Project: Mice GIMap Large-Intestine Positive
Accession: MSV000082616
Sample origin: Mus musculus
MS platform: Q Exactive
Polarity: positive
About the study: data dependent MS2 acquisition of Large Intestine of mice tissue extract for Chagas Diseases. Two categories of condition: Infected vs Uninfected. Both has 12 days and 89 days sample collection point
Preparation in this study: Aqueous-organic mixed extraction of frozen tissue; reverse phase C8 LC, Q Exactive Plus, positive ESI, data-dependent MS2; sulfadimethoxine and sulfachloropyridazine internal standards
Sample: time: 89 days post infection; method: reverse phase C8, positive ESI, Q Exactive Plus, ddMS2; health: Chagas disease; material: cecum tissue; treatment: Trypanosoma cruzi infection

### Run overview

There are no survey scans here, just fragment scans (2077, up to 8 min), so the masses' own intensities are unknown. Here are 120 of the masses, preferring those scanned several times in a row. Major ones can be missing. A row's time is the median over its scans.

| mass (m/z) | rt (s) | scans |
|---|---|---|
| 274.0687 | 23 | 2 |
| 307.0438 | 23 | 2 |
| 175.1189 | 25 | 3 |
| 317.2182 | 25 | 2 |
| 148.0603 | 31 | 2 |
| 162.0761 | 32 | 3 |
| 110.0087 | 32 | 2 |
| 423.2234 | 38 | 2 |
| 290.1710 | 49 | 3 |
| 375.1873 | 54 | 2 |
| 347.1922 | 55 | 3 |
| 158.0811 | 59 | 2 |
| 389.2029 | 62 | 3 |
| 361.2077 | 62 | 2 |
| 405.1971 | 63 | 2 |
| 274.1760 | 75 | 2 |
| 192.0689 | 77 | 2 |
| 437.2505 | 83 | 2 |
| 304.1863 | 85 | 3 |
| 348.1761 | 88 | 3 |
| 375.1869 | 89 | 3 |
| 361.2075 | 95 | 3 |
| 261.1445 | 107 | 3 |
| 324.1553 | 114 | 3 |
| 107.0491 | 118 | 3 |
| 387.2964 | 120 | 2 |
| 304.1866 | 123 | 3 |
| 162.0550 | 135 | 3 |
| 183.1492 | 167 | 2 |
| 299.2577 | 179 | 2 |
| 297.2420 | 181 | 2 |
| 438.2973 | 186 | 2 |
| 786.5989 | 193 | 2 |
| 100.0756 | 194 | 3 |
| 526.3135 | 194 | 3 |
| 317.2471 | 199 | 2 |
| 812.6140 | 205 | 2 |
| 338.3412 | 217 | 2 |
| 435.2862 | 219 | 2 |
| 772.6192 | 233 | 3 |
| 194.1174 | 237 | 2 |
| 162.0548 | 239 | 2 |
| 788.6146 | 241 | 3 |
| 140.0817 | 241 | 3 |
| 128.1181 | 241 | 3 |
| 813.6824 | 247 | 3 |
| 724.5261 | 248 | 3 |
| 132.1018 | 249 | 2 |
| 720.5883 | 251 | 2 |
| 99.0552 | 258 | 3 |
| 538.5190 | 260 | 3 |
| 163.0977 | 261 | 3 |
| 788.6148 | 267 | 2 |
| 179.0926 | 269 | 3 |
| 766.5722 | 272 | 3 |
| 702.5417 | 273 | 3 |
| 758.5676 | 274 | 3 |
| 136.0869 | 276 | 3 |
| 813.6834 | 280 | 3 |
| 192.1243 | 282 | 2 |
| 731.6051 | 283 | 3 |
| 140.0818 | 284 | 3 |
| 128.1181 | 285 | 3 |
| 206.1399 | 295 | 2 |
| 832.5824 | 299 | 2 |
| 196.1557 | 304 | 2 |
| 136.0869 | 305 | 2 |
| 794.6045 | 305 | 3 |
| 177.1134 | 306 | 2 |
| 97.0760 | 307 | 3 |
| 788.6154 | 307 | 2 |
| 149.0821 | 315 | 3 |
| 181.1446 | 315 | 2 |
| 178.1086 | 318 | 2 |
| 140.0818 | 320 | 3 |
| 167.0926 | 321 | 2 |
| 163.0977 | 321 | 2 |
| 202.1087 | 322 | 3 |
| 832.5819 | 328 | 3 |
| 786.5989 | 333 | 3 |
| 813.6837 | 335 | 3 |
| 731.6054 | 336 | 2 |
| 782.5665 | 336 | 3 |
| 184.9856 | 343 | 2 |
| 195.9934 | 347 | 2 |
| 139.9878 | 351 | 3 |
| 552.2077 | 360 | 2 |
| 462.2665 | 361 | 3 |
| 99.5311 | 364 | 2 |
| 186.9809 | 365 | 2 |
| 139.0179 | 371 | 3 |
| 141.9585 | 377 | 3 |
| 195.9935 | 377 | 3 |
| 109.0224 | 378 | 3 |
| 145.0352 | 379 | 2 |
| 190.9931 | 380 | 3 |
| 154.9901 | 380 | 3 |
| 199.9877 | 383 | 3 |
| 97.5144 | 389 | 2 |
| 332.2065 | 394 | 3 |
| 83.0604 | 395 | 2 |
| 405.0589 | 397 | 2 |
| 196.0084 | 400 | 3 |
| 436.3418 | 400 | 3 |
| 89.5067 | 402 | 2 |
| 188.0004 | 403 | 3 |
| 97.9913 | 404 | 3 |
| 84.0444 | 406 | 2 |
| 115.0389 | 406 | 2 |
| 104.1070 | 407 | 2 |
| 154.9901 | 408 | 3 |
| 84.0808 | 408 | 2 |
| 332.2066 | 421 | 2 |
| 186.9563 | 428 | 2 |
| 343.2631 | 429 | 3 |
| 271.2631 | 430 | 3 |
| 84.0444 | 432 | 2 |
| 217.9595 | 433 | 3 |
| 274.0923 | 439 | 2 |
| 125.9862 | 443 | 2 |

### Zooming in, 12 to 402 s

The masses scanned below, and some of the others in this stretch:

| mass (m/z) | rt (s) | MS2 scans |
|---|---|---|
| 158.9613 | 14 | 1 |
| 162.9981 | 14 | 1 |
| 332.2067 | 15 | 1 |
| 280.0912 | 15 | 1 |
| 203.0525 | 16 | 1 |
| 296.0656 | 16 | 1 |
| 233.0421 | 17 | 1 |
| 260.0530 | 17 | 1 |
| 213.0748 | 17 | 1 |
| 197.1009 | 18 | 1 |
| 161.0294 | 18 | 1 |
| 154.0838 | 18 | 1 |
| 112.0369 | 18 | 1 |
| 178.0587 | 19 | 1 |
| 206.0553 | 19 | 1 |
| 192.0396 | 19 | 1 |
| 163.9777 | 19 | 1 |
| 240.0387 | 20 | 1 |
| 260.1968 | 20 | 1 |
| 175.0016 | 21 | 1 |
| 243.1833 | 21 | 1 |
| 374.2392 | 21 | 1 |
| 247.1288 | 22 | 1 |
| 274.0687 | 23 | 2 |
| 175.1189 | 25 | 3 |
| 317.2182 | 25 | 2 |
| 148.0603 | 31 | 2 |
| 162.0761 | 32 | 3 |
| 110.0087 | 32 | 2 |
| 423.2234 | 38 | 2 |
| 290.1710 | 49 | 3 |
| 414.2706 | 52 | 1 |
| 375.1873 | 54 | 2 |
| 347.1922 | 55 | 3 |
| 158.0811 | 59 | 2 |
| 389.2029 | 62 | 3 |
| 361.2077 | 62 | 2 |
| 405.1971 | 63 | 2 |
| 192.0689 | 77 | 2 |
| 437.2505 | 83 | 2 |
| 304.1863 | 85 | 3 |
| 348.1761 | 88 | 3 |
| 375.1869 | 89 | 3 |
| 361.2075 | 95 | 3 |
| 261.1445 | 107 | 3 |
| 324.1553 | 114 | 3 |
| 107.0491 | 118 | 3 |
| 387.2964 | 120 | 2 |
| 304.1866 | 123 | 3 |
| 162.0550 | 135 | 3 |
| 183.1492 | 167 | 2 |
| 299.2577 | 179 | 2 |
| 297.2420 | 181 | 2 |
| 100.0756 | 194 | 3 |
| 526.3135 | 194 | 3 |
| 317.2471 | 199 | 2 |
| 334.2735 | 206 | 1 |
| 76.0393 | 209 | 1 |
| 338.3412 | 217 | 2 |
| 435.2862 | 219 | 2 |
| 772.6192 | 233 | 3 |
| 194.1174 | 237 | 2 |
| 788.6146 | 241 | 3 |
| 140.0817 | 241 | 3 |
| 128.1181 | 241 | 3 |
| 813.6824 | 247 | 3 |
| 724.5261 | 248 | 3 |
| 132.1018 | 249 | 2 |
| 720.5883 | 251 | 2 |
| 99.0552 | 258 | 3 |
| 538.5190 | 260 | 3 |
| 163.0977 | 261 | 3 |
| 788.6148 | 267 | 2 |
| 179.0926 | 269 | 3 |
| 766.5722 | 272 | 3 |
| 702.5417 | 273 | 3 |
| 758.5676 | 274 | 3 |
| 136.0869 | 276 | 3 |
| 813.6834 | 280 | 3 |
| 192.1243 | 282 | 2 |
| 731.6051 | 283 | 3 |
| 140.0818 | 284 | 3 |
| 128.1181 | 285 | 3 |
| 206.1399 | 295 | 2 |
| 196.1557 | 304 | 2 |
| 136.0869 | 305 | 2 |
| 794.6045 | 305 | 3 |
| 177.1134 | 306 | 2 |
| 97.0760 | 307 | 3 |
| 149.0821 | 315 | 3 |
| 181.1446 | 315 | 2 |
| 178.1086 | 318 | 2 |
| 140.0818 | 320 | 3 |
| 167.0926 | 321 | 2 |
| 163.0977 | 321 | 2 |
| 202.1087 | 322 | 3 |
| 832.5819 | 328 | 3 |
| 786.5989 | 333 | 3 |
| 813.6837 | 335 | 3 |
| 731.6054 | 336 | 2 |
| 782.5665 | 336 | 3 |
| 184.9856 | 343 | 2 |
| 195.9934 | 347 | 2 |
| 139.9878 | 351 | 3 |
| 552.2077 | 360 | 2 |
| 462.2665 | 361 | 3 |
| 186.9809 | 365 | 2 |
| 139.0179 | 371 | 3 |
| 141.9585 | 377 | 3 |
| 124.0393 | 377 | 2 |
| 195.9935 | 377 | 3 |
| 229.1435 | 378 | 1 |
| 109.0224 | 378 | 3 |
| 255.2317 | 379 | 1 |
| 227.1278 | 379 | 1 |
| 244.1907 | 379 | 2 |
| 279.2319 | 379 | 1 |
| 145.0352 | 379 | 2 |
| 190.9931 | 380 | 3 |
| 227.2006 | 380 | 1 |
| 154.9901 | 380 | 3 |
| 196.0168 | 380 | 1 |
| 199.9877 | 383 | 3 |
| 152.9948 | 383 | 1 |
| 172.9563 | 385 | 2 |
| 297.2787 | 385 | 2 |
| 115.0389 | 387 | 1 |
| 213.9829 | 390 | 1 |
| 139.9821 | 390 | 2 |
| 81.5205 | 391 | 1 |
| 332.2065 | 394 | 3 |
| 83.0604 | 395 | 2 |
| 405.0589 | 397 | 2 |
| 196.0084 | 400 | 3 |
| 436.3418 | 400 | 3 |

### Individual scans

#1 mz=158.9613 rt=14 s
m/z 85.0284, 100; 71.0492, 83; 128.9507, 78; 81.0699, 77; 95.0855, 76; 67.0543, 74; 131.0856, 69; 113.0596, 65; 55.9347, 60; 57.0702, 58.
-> Reads as salt cluster ion. This scan alone may not settle the call.

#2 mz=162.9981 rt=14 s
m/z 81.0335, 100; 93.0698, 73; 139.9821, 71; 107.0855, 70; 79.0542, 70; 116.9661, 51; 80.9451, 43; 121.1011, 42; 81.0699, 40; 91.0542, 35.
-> Reads as inorganic or metal-containing ion. This scan alone may not settle the call.

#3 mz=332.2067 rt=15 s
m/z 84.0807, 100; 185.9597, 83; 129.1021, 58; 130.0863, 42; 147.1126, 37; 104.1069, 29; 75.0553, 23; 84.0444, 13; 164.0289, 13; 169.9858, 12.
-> Fragments with one fitting formula: 147.1126 C6H15N2O2+, 130.0863 C6H12NO2+, 129.1021 C6H13N2O+, 104.1069 C5H14NO+, 84.0807 C5H10N+, 84.0444 C4H6NO+, 75.0553 C2H7N2O+.

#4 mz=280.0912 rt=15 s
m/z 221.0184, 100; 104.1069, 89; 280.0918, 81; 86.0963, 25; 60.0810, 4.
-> [M+Na]+, C8H20NO6P, C[N+](C)(C)CCOP(=O)([O-])OCC(O)CO, Glycero-3-phosphocholine [level 2].
Peaks:
  m/z 60.0810 C3H10N+ protonated trimethylamine
  m/z 86.0963 C5H12N+
  m/z 104.1069 C5H14NO+ choline
  m/z 221.0184 C5H11NaO6P+ (*CCOP(=O)([O-])OCC(O)CO)
  m/z 280.0918 precursor

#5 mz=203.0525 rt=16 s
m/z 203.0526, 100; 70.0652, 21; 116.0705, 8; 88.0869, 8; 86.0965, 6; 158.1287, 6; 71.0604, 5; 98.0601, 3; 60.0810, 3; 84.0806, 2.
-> Fragments with one fitting formula: 98.0601 C5H8NO+, 71.0604 C3H7N2+.

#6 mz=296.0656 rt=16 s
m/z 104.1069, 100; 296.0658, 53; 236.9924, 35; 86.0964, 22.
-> Comes out with scan 4, and together they fit one molecule, C8H20NO6P, as [M+Na]+ there and [M+K]+ here. Likely Glycero-3-phosphocholine, C[N+](C)(C)CCOP(=O)([O-])OCC(O)CO (C8H20NO6P, [M+K]+). Likely class: Glycerophospholipids.
Peaks:
  m/z 86.0964 C5H12N+
  m/z 104.1069 C5H14NO+ choline
  m/z 236.9924 C5H11KO6P+ (*CCOP(=O)([O-])OCC(O)CO)
  m/z 296.0658 precursor
Structure candidates for C8H20NO6P [M+K]+, most likely first:
  Glycero-3-phosphocholine, C[N+](C)(C)CCOP(=O)([O-])OCC(O)CO: 0.87
  not listed: 0.13

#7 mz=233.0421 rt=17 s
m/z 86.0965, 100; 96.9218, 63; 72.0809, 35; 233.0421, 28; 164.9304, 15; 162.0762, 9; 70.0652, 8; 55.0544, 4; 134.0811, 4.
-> Fragments with one fitting formula: 72.0809 C4H10N+, 70.0652 C4H8N+.

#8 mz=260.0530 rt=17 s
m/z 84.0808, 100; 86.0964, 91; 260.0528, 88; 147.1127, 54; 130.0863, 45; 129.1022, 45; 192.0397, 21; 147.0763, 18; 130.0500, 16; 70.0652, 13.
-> Ion formula probably C6H15NO8P+. The call may need more than this one scan.
Peaks:
  m/z 70.0652 C4H8N+
  m/z 84.0808 C5H10N+
  m/z 86.0964 C5H12N+
  m/z 130.0500 C5H8NO3+
  m/z 130.0863 C6H12NO2+
  m/z 260.0528 precursor
Structure candidates for C6H14NO8P [M+H]+, most likely first:
  glycero-3-phosphoserine, NC(COP(=O)(O)OCC(O)CO)C(=O)O: 0.46
  not listed: 0.54

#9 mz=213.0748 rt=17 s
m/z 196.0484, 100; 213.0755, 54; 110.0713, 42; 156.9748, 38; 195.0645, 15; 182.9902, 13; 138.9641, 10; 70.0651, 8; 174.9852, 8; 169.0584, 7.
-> Ion formula probably C6H14KN4O2+.
Peaks:
  m/z 70.0651 C4H8N+
  m/z 110.0713 C5H8N3+
  m/z 195.0645 C6H12KN4O+ (H2O lost)
  m/z 196.0484 C6H11KN3O2+ (NH3 lost)
  m/z 213.0755 precursor
Structure candidates for C6H14N4O2 [M+K]+, most likely first:
  Arginine, NC(N)=NCCCC(N)C(=O)O: 0.31
  not listed: 0.69

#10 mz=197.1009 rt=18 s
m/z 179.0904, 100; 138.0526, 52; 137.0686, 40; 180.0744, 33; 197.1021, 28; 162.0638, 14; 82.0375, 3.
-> Level 2: Arginine | C6H14N4O2 | [M+Na]+ | N=C(N)NCCCC(N)C(=O)O.
Peaks:
  m/z 137.0686 C5H10N2NaO+ (CH4N2O lost)
  m/z 138.0526 C5H9NNaO2+ (CH5N3 lost)
  m/z 179.0904 C6H12N4NaO+ (H2O lost)
  m/z 180.0744 C6H11N3NaO2+ (NH3 lost)
  m/z 197.1021 precursor

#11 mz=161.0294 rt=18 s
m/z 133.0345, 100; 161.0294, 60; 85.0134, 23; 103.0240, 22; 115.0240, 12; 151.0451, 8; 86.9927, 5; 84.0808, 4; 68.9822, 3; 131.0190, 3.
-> Likely magnesium adduct ion: MgC4H9O5+.

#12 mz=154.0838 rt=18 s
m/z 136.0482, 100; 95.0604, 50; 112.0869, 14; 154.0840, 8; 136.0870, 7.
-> The ion is C6H13NNaO2+. This ion alone may not settle the call.

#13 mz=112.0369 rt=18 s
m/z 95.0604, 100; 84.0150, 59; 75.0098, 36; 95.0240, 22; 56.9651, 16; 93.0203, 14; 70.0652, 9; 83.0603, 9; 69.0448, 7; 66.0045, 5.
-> Ion formula probably C3H7NNaO2+. Possibly formed in the source. Some main peaks are unassigned, so the spectrum may be mixed.

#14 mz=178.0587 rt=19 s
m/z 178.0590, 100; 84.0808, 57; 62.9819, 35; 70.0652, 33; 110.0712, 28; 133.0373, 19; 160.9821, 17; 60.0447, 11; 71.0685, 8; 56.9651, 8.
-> The ion is C6H9N3NaO2+.

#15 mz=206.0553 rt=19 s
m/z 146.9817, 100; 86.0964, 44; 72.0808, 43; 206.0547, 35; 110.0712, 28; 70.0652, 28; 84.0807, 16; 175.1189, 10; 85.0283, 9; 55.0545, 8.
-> Likely Phosphocholine, C[N+](C)(C)CCOP(=O)([O-])O (C5H14NO4P, [M+Na]+). This scan alone may not settle the call.
Peaks:
  m/z 55.0545 C4H7+
  m/z 70.0652 C4H8N+
  m/z 72.0808 C4H10N+
  m/z 84.0807 C5H10N+
  m/z 86.0964 C5H12N+
  m/z 146.9817 C2H5NaO4P+ (C3H9N lost)
  m/z 206.0547 precursor
Structure candidates for C5H14NO4P [M+Na]+, most likely first:
  Phosphocholine, C[N+](C)(C)CCOP(=O)([O-])O: 0.83
  not listed: 0.17

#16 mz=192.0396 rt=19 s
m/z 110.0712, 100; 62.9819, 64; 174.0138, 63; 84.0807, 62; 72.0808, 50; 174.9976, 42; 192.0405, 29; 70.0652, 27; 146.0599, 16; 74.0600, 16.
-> No confident match or formula.

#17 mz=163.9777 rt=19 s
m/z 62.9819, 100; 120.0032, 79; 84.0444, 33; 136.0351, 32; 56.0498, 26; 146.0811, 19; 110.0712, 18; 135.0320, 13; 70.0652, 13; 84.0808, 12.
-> No confident match or formula.

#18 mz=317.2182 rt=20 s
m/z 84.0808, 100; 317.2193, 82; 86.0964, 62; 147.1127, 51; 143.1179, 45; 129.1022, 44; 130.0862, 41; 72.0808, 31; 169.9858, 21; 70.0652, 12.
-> Likely formula C14H28N4O4 ([M+H]+, ion C14H29N4O4+). Likely class: Polypeptides.
Peaks:
  m/z 70.0652 C4H8N+
  m/z 72.0808 C4H10N+
  m/z 84.0808 C5H10N+
  m/z 86.0964 C5H12N+
  m/z 129.1022 C6H13N2O+
  m/z 130.0862 C6H12NO2+
  m/z 143.1179 C7H15N2O+
  m/z 147.1127 C6H15N2O2+
  m/z 317.2193 precursor
Structure candidates for C14H28N4O4 [M+H]+, most likely first:
  leucylglycyllysine, CC(C)CC(N)C(=O)NCC(=O)NC(CCCCN)C(=O)O: 0.09
  isoleucylglycyllysine, CCC(C)C(N)C(=O)NCC(=O)NC(CCCCN)C(=O)O: 0.07
  glycylisoleucyllysine, CCC(C)C(NC(=O)CN)C(=O)NC(CCCCN)C(=O)O: 0.04
  not listed: 0.80

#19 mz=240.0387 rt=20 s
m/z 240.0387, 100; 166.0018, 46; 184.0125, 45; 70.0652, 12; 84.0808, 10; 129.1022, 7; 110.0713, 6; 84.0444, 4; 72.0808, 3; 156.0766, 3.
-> Fragments with one fitting formula: 156.0766 C6H10N3O2+, 84.0444 C4H6NO+.

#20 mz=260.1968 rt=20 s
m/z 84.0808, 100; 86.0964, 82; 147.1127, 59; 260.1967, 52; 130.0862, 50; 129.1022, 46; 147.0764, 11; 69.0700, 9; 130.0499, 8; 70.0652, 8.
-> Likely formula C12H25N3O3 ([M+H]+, ion C12H26N3O3+).
Peaks:
  m/z 69.0700 C5H9+
  m/z 70.0652 C4H8N+
  m/z 84.0808 C5H10N+
  m/z 86.0964 C5H12N+
  m/z 129.1022 C6H13N2O+
  m/z 130.0499 C5H8NO3+
  m/z 130.0862 C6H12NO2+
  m/z 147.0764 C5H11N2O3+
  m/z 147.1127 C6H15N2O2+
  m/z 260.1967 precursor
Structure candidates for C12H25N3O3 [M+H]+, most likely first:
  isoleucyl-lysine, CCC(C)C(N)C(=O)NC(CCCCN)C(=O)O: 0.20
  leucyllysine, CC(C)CC(N)C(=O)NC(CCCCN)C(=O)O: 0.12
  not listed: 0.68

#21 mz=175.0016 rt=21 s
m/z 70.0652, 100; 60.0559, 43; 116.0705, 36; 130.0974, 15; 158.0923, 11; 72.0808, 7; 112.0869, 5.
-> No annotation.

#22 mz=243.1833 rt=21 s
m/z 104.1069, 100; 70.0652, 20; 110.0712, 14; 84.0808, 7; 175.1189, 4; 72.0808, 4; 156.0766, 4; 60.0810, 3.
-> Fragments with one fitting formula: 110.0712 C5H8N3+, 104.1069 C5H14NO+, 84.0808 C5H10N+, 70.0652 C4H8N+.

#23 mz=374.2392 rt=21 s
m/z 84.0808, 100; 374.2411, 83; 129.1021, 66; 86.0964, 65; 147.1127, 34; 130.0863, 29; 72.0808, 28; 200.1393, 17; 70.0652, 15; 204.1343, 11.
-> Tentatively asparagylleucyllysine, CC(C)CC(NC(=O)C(N)CC(N)=O)C(=O)NC(CCCCN)C(=O)O or a related isomer (C16H31N5O5, [M+H]+). Likely class: Polypeptides.
Peaks:
  m/z 70.0652 C4H8N+
  m/z 72.0808 C4H10N+
  m/z 84.0808 C5H10N+
  m/z 86.0964 C5H12N+
  m/z 129.1021 C6H13N2O+
  m/z 130.0863 C6H12NO2+
  m/z 147.1127 C6H15N2O2+
  m/z 200.1393 C9H18N3O2+
  m/z 204.1343 C8H18N3O3+
  m/z 374.2411 precursor
Structure candidates for C16H31N5O5 [M+H]+, most likely first:
  asparagylleucyllysine, CC(C)CC(NC(=O)C(N)CC(N)=O)C(=O)NC(CCCCN)C(=O)O: 0.21
  asparagylisoleucyllysine, CCC(C)C(NC(=O)C(N)CC(N)=O)C(=O)NC(CCCCN)C(=O)O: 0.07
  not listed: 0.72

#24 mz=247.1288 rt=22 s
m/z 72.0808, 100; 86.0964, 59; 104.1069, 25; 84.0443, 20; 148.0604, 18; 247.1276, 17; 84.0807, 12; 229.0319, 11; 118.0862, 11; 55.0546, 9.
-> Likely Val-Glu, CC(C)C(N)C(=O)NC(CCC(=O)O)C(=O)O or a close isomer (C10H18N2O5, [M+H]+). Likely class: Carboxylic acids and derivatives.
Peaks:
  m/z 55.0546 C4H7+
  m/z 72.0808 C4H10N+
  m/z 84.0443 C4H6NO+
  m/z 84.0807 C5H10N+
  m/z 86.0964 C5H12N+
  m/z 104.1069 C5H14NO+
  m/z 118.0862 C5H12NO2+
  m/z 148.0604 C5H10NO4+ (C5H9NO lost)
  m/z 247.1276 precursor

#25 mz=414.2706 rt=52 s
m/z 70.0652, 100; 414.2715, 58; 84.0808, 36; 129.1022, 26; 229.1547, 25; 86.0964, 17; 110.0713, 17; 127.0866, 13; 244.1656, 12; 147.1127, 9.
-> Likely formula C19H35N5O5 ([M+H]+, ion C19H36N5O5+). Likely class: Polypeptides.
Peaks:
  m/z 70.0652 C4H8N+
  m/z 84.0808 C5H10N+
  m/z 86.0964 C5H12N+
  m/z 110.0713 C5H8N3+
  m/z 127.0866 C6H11N2O+
  m/z 129.1022 C6H13N2O+
  m/z 147.1127 C6H15N2O2+
  m/z 229.1547 C11H21N2O3+
  m/z 244.1656 C11H22N3O3+
  m/z 414.2715 precursor
Structure candidates for C19H35N5O5 [M+H]+, most likely first:
  CC(C)CC(N)C(=O)NCC(=O)N1CCCC1C(=O)NC(CCCCN)C(=O)O (in silico): 0.13
  CCC(C)C(N)C(=O)NCC(=O)N1CCCC1C(=O)NC(CCCCN)C(=O)O (in silico): 0.06
  not listed: 0.81

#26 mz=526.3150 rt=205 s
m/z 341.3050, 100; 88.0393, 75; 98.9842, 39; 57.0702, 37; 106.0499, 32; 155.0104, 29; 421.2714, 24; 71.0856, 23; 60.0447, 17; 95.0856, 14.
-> Tentatively the lipid LPS 18:0 (C24H48NO9P, [M+H]+).
Peaks:
  m/z 57.0702 C4H9+
  m/z 60.0447 C2H6NO+
  m/z 71.0856 C5H11+
  m/z 88.0393 C3H6NO2+
  m/z 95.0856 C7H11+
  m/z 98.9842 H4O4P+
  m/z 106.0499 C3H8NO3+
  m/z 155.0104 C3H8O5P+
  m/z 341.3050 C21H41O3+
  m/z 421.2714 C21H42O6P+

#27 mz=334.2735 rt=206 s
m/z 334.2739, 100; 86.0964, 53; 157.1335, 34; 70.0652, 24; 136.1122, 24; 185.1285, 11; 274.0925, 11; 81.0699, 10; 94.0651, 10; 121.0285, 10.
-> Ion formula probably C21H36NO2+.
Peaks:
  m/z 70.0652 C4H8N+
  m/z 81.0699 C6H9+
  m/z 86.0964 C5H12N+
  m/z 94.0651 C6H8N+
  m/z 121.0285 C7H5O2+
  m/z 136.1122 C9H14N+
  m/z 334.2739 precursor

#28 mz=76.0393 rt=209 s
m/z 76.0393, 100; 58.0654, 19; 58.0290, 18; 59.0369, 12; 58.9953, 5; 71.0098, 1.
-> Likely formula C2H5NO2 ([M+H]+, ion C2H6NO2+).
Peaks:
  m/z 58.0290 C2H4NO+ (H2O lost)
  m/z 76.0393 precursor
Structure candidates for C2H5NO2 [M+H]+, most likely first:
  aci-nitroethane, CC=[N+]([O-])O: 0.22
  Acetohydroxamic acid, CC(=O)NO: 0.11
  N-hydroxy-N-methylformamide, CN(O)C=O: 0.04
  N-methoxymethanimine oxide, C=[N+]([O-])OC: 0.03
  not listed: 0.60

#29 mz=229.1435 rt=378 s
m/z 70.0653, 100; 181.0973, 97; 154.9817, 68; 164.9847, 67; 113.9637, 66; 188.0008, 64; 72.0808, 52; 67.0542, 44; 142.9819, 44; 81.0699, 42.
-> Fragments with one fitting formula: 81.0699 C6H9+, 72.0808 C4H10N+, 70.0653 C4H8N+, 67.0542 C5H7+.

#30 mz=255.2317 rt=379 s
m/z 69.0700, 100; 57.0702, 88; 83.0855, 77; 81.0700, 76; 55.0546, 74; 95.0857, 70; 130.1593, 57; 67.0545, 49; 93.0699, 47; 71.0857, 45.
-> Fragments with one fitting formula: 95.0857 C7H11+, 83.0855 C6H11+, 81.0700 C6H9+, 71.0857 C5H11+, 69.0700 C5H9+, 67.0545 C5H7+, 57.0702 C4H9+, 55.0546 C4H7+.

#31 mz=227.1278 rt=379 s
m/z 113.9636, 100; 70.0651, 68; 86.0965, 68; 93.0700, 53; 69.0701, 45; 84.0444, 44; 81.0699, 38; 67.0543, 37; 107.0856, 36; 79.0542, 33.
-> Mass differences fit C6H10O4 to 81.0699. Fragments with one fitting formula: 107.0856 C8H11+, 93.0700 C7H9+, 86.0965 C5H12N+, 81.0699 C6H9+, 79.0542 C6H7+, 70.0651 C4H8N+, 69.0701 C5H9+, 67.0543 C5H7+.

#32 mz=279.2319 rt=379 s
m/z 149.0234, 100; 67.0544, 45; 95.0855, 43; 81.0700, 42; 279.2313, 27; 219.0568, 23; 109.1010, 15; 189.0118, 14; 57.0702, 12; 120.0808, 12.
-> Fragments with one fitting formula: 109.1010 C8H13+, 95.0855 C7H11+, 81.0700 C6H9+, 67.0544 C5H7+, 57.0702 C4H9+.

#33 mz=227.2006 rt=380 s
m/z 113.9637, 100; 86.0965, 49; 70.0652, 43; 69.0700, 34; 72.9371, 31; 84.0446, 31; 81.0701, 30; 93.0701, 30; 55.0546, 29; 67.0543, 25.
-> Fragments with one fitting formula: 81.0701 C6H9+, 69.0700 C5H9+, 67.0543 C5H7+, 55.0546 C4H7+.

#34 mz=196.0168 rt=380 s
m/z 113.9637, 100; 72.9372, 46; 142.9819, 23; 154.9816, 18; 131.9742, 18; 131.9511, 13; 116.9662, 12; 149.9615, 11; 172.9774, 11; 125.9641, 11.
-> Reads as inorganic or metal-containing ion.

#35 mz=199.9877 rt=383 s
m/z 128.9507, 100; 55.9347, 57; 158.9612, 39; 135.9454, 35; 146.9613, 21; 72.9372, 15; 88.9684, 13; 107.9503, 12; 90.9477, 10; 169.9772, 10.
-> Reads as inorganic or metal-containing ion.

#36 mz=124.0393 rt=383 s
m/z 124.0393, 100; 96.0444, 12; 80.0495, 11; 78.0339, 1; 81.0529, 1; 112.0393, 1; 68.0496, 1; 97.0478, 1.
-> Likely nicotinic acid, O=C(O)c1cccnc1 or a close isomer (C6H5NO2, [M+H]+).
Peaks:
  m/z 68.0496 C4H6N+ (C2O2 lost)
  m/z 78.0339 C5H4N+ (CH2O2 lost)
  m/z 80.0495 C5H6N+ (CO2 lost)
  m/z 96.0444 C5H6NO+ (CO lost)
  m/z 124.0393 precursor
Structure candidates for C6H5NO2 [M+H]+, most likely first:
  nicotinic acid, O=C(O)c1cccnc1: 0.37
  Isonicotinic acid, O=C(O)c1ccncc1: 0.07
  1,4-dihydrofuro[3,4-b]pyrrol-6-one, O=C1OCc2cc[nH]c21: 0.03
  not listed: 0.53

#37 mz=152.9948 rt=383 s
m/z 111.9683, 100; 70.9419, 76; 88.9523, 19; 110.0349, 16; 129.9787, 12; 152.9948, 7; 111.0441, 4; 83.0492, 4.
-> Reads as inorganic or metal-containing ion. This scan alone may not settle the call.

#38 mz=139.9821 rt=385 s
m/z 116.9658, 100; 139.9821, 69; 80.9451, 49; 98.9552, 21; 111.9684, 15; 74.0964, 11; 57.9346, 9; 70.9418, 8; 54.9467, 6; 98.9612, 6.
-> Reads as inorganic or metal-containing ion.

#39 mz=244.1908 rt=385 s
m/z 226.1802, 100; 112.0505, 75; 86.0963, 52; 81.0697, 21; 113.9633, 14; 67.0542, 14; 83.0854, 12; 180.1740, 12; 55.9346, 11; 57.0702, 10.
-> Likely formula C13H25NO3 ([M+H]+, ion C13H26NO3+).
Peaks:
  m/z 57.0702 C4H9+
  m/z 67.0542 C5H7+
  m/z 81.0697 C6H9+
  m/z 83.0854 C6H11+
  m/z 86.0963 C5H12N+
  m/z 180.1740 C12H22N+ (CH2O2 + H2O lost)
  m/z 226.1802 C13H24NO2+ (H2O lost)

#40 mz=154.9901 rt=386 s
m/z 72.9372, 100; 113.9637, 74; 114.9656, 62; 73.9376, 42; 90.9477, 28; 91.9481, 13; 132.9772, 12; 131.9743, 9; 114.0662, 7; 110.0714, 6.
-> Likely iron adduct ion: FeC4H7N2O+.

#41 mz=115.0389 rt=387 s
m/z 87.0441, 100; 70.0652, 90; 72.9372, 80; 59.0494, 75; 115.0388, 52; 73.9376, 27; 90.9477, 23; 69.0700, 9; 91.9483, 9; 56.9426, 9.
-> Mass differences fit CO to 87.0441. Fragments with one fitting formula: 87.0441 C4H7O2+, 59.0494 C3H7O+.

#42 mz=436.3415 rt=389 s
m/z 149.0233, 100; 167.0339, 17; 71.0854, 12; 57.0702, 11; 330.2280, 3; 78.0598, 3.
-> Likely formula C26H42O4 ([M+NH4]+, ion C26H46NO4+). Likely class: Benzene and substituted derivatives.
Peaks:
  m/z 57.0702 C4H9+
  m/z 71.0854 C5H11+
  m/z 149.0233 C8H5O3+
  m/z 167.0339 C8H7O4+
Structure candidates for C26H42O4 [M+NH4]+, most likely first:
  Dinonyl phthalate, CCCCCCCCCOC(=O)c1ccccc1C(=O)OCCCCCCCCC: 0.11
  Octyl decyl phthalate, CCCCCCCCCCOC(=O)c1ccccc1C(=O)OCCCCCCCC: 0.05
  1-O-heptyl 2-O-undecyl benzene-1,2-dicarboxylate, CCCCCCCCCCCOC(=O)c1ccccc1C(=O)OCCCCCCC: 0.04
  bis(2-ethylheptyl) benzene-1,2-dicarboxylate, CCCCCC(CC)COC(=O)c1ccccc1C(=O)OCC(CC)CCCCC: 0.03
  not listed: 0.77

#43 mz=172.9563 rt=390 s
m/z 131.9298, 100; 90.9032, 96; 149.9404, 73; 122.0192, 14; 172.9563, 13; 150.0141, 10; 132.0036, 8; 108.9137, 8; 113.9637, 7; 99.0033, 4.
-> Reads as inorganic or metal-containing ion.

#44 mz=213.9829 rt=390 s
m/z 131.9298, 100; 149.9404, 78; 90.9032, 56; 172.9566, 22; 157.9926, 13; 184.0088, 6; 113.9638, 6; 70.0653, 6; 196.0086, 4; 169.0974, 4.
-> Reads as inorganic or metal-containing ion.

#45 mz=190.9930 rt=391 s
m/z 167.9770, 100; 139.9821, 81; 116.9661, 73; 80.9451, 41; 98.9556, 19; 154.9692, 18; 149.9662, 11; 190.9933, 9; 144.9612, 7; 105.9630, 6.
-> Reads as inorganic or metal-containing ion.

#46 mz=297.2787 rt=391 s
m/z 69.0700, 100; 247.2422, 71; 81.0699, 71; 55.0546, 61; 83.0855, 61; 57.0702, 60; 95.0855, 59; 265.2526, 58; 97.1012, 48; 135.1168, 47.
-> Tentatively the lipid FA 18:1 methyl ester (C19H36O2, [M+H]+).
Peaks:
  m/z 55.0546 C4H7+
  m/z 57.0702 C4H9+
  m/z 69.0700 C5H9+
  m/z 81.0699 C6H9+
  m/z 83.0855 C6H11+
  m/z 95.0855 C7H11+
  m/z 97.1012 C7H13+
  m/z 135.1168 C10H15+
  m/z 247.2422 C18H31+
  m/z 265.2526 C18H33O+ (CH4O lost)

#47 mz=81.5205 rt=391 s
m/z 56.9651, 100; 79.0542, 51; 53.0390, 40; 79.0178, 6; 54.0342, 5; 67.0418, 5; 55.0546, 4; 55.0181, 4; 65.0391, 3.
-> Unassigned.

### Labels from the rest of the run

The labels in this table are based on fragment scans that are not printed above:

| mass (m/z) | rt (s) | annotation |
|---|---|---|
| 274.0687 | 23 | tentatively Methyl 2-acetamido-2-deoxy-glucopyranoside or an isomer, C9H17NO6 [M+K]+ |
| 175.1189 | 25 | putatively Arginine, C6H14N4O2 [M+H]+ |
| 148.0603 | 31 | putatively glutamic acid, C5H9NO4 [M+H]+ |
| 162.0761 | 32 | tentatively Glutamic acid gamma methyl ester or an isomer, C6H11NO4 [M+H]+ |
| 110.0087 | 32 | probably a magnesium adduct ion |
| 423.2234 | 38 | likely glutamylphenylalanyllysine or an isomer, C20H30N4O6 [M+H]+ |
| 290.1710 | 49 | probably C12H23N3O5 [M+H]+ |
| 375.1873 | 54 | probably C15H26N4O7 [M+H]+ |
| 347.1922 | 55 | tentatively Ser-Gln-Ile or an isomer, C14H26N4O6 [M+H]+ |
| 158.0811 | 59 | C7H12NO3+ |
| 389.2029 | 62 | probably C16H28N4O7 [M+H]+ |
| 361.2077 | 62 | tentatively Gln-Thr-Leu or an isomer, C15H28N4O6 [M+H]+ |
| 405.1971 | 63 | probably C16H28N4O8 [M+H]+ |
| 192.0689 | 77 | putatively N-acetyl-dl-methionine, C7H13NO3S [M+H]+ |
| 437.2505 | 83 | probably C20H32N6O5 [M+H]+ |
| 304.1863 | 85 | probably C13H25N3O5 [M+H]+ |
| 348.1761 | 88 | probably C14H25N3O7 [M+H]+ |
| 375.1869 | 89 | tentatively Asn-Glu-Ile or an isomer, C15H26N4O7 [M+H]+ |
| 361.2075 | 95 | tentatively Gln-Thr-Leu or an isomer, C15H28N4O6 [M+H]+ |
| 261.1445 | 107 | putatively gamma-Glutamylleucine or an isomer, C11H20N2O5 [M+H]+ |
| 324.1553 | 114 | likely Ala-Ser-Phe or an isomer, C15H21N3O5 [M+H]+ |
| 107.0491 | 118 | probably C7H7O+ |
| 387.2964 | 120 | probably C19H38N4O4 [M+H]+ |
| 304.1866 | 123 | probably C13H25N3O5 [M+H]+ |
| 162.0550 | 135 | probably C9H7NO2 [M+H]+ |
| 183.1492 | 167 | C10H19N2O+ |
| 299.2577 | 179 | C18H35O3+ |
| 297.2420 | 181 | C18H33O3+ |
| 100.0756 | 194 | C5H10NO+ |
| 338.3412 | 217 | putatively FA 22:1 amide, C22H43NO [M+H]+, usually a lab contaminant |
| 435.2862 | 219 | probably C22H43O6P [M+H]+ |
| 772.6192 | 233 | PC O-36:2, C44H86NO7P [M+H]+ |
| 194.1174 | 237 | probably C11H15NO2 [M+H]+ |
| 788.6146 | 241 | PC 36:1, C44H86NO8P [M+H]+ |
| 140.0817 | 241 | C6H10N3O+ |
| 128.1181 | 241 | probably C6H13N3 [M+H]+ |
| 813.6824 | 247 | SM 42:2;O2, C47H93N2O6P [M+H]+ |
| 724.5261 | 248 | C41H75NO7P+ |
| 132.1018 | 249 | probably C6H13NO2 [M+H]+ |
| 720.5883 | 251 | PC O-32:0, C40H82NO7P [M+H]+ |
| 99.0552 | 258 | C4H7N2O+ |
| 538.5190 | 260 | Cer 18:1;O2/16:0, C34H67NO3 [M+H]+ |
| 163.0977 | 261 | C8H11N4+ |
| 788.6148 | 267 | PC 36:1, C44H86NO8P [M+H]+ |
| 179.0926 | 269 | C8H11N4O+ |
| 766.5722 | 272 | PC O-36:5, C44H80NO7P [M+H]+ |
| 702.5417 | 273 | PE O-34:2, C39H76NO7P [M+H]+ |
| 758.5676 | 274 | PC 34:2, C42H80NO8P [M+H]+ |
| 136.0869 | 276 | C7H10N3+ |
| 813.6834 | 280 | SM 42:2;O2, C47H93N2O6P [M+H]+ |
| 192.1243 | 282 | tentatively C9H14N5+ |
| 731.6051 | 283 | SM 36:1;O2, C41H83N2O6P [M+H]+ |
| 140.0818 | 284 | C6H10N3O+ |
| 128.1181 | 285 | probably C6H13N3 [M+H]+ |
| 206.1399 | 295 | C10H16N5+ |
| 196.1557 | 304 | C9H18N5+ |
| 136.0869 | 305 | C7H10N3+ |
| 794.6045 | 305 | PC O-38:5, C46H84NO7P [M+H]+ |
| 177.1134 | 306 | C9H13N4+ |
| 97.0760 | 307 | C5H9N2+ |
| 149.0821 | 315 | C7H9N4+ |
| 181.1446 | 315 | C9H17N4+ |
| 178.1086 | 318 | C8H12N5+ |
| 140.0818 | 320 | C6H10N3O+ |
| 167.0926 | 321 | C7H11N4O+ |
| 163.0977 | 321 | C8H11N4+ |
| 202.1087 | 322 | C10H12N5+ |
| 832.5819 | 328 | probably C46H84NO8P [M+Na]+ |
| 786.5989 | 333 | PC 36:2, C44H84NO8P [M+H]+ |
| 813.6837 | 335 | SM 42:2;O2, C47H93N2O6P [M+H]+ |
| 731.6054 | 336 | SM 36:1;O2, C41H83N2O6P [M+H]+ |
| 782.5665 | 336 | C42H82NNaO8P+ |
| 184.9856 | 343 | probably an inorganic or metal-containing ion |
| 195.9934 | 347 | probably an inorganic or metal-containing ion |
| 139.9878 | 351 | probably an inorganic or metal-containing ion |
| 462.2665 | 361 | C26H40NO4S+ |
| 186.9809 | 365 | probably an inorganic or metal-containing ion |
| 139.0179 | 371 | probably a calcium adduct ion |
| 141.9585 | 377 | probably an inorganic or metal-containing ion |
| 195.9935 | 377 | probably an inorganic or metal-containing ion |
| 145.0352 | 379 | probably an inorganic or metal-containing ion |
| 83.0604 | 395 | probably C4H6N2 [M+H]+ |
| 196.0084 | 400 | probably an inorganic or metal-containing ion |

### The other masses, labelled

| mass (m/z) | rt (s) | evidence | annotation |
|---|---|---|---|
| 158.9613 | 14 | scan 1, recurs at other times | probably a salt cluster ion (perhaps background, or a peak's tail) |
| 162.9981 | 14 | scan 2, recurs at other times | probably an inorganic or metal-containing ion (perhaps background, or a peak's tail) |
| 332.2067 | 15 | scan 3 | unlabelled |
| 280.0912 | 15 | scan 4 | putatively Glycero-3-phosphocholine, C8H20NO6P [M+Na]+ |
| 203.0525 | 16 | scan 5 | unlabelled |
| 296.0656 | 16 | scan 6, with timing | probably [M+K]+ of the molecule that gives 280.0912 (putatively Glycero-3-phosphocholine) |
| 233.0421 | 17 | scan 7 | unlabelled |
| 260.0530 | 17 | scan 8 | tentatively C6H15NO8P+ |
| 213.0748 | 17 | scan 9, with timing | probably [M+K]+ of the molecule that gives 197.1009 (putatively Arginine) |
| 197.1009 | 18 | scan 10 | putatively Arginine, C6H14N4O2 [M+Na]+ |
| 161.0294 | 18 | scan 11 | probably a magnesium adduct ion |
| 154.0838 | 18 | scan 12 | probably C6H13NNaO2+ |
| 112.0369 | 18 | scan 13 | tentatively C3H7NNaO2+ (the spectrum may be mixed) |
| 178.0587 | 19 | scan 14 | probably C6H9N3NaO2+ |
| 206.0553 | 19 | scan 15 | likely Phosphocholine, C5H14NO4P [M+Na]+ |
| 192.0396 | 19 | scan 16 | unlabelled |
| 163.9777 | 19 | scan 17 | unlabelled |
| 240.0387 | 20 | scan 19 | unlabelled |
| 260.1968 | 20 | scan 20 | probably C12H25N3O3 [M+H]+ |
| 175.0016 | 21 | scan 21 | unlabelled |
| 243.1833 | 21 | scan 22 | unlabelled |
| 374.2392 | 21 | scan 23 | tentatively asparagylleucyllysine or an isomer, C16H31N5O5 [M+H]+ |
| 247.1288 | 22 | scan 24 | likely Val-Glu or an isomer, C10H18N2O5 [M+H]+ |
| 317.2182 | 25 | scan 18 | probably C14H28N4O4 [M+H]+ |
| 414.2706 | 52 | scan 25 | probably C19H35N5O5 [M+H]+ |
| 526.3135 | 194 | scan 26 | tentatively LPS 18:0, C24H48NO9P [M+H]+ |
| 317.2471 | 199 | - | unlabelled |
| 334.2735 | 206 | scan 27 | tentatively C21H36NO2+ |
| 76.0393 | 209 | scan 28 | probably C2H5NO2 [M+H]+ |
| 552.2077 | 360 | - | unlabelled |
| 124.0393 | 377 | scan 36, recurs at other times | likely nicotinic acid or an isomer, C6H5NO2 [M+H]+ (perhaps background, or a peak's tail) |
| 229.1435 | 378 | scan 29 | unlabelled |
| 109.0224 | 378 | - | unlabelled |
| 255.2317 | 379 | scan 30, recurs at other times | unlabelled (perhaps background, or a peak's tail) |
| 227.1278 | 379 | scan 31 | unlabelled |
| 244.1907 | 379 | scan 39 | probably C13H25NO3 [M+H]+ |
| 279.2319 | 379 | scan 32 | unlabelled |
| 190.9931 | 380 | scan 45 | probably an inorganic or metal-containing ion |
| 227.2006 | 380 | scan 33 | unlabelled |
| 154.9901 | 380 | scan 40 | probably an iron adduct ion |
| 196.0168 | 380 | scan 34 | probably an inorganic or metal-containing ion |
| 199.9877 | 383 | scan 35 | probably an inorganic or metal-containing ion |
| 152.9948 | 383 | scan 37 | probably an inorganic or metal-containing ion |
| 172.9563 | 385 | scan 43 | probably an inorganic or metal-containing ion |
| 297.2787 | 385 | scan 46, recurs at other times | tentatively FA 18:1 methyl ester, C19H36O2 [M+H]+ (perhaps background, or a peak's tail) |
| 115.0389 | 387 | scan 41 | unlabelled |
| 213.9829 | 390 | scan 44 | probably an inorganic or metal-containing ion |
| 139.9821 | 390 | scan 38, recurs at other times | probably an inorganic or metal-containing ion (perhaps background, or a peak's tail) |
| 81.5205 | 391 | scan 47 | unlabelled |
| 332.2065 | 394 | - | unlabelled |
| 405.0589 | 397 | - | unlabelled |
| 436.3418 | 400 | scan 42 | probably C26H42O4 [M+NH4]+ |

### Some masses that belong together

- At 15 s, 2 masses probably come from one molecule, putatively Glycero-3-phosphocholine (C8H20NO6P): 280.0912 [M+Na]+ and 296.0656 [M+K]+.
- At 18 s, 2 masses probably come from one molecule, putatively Arginine (C6H14N4O2): 197.1009 [M+Na]+ and 213.0748 [M+K]+.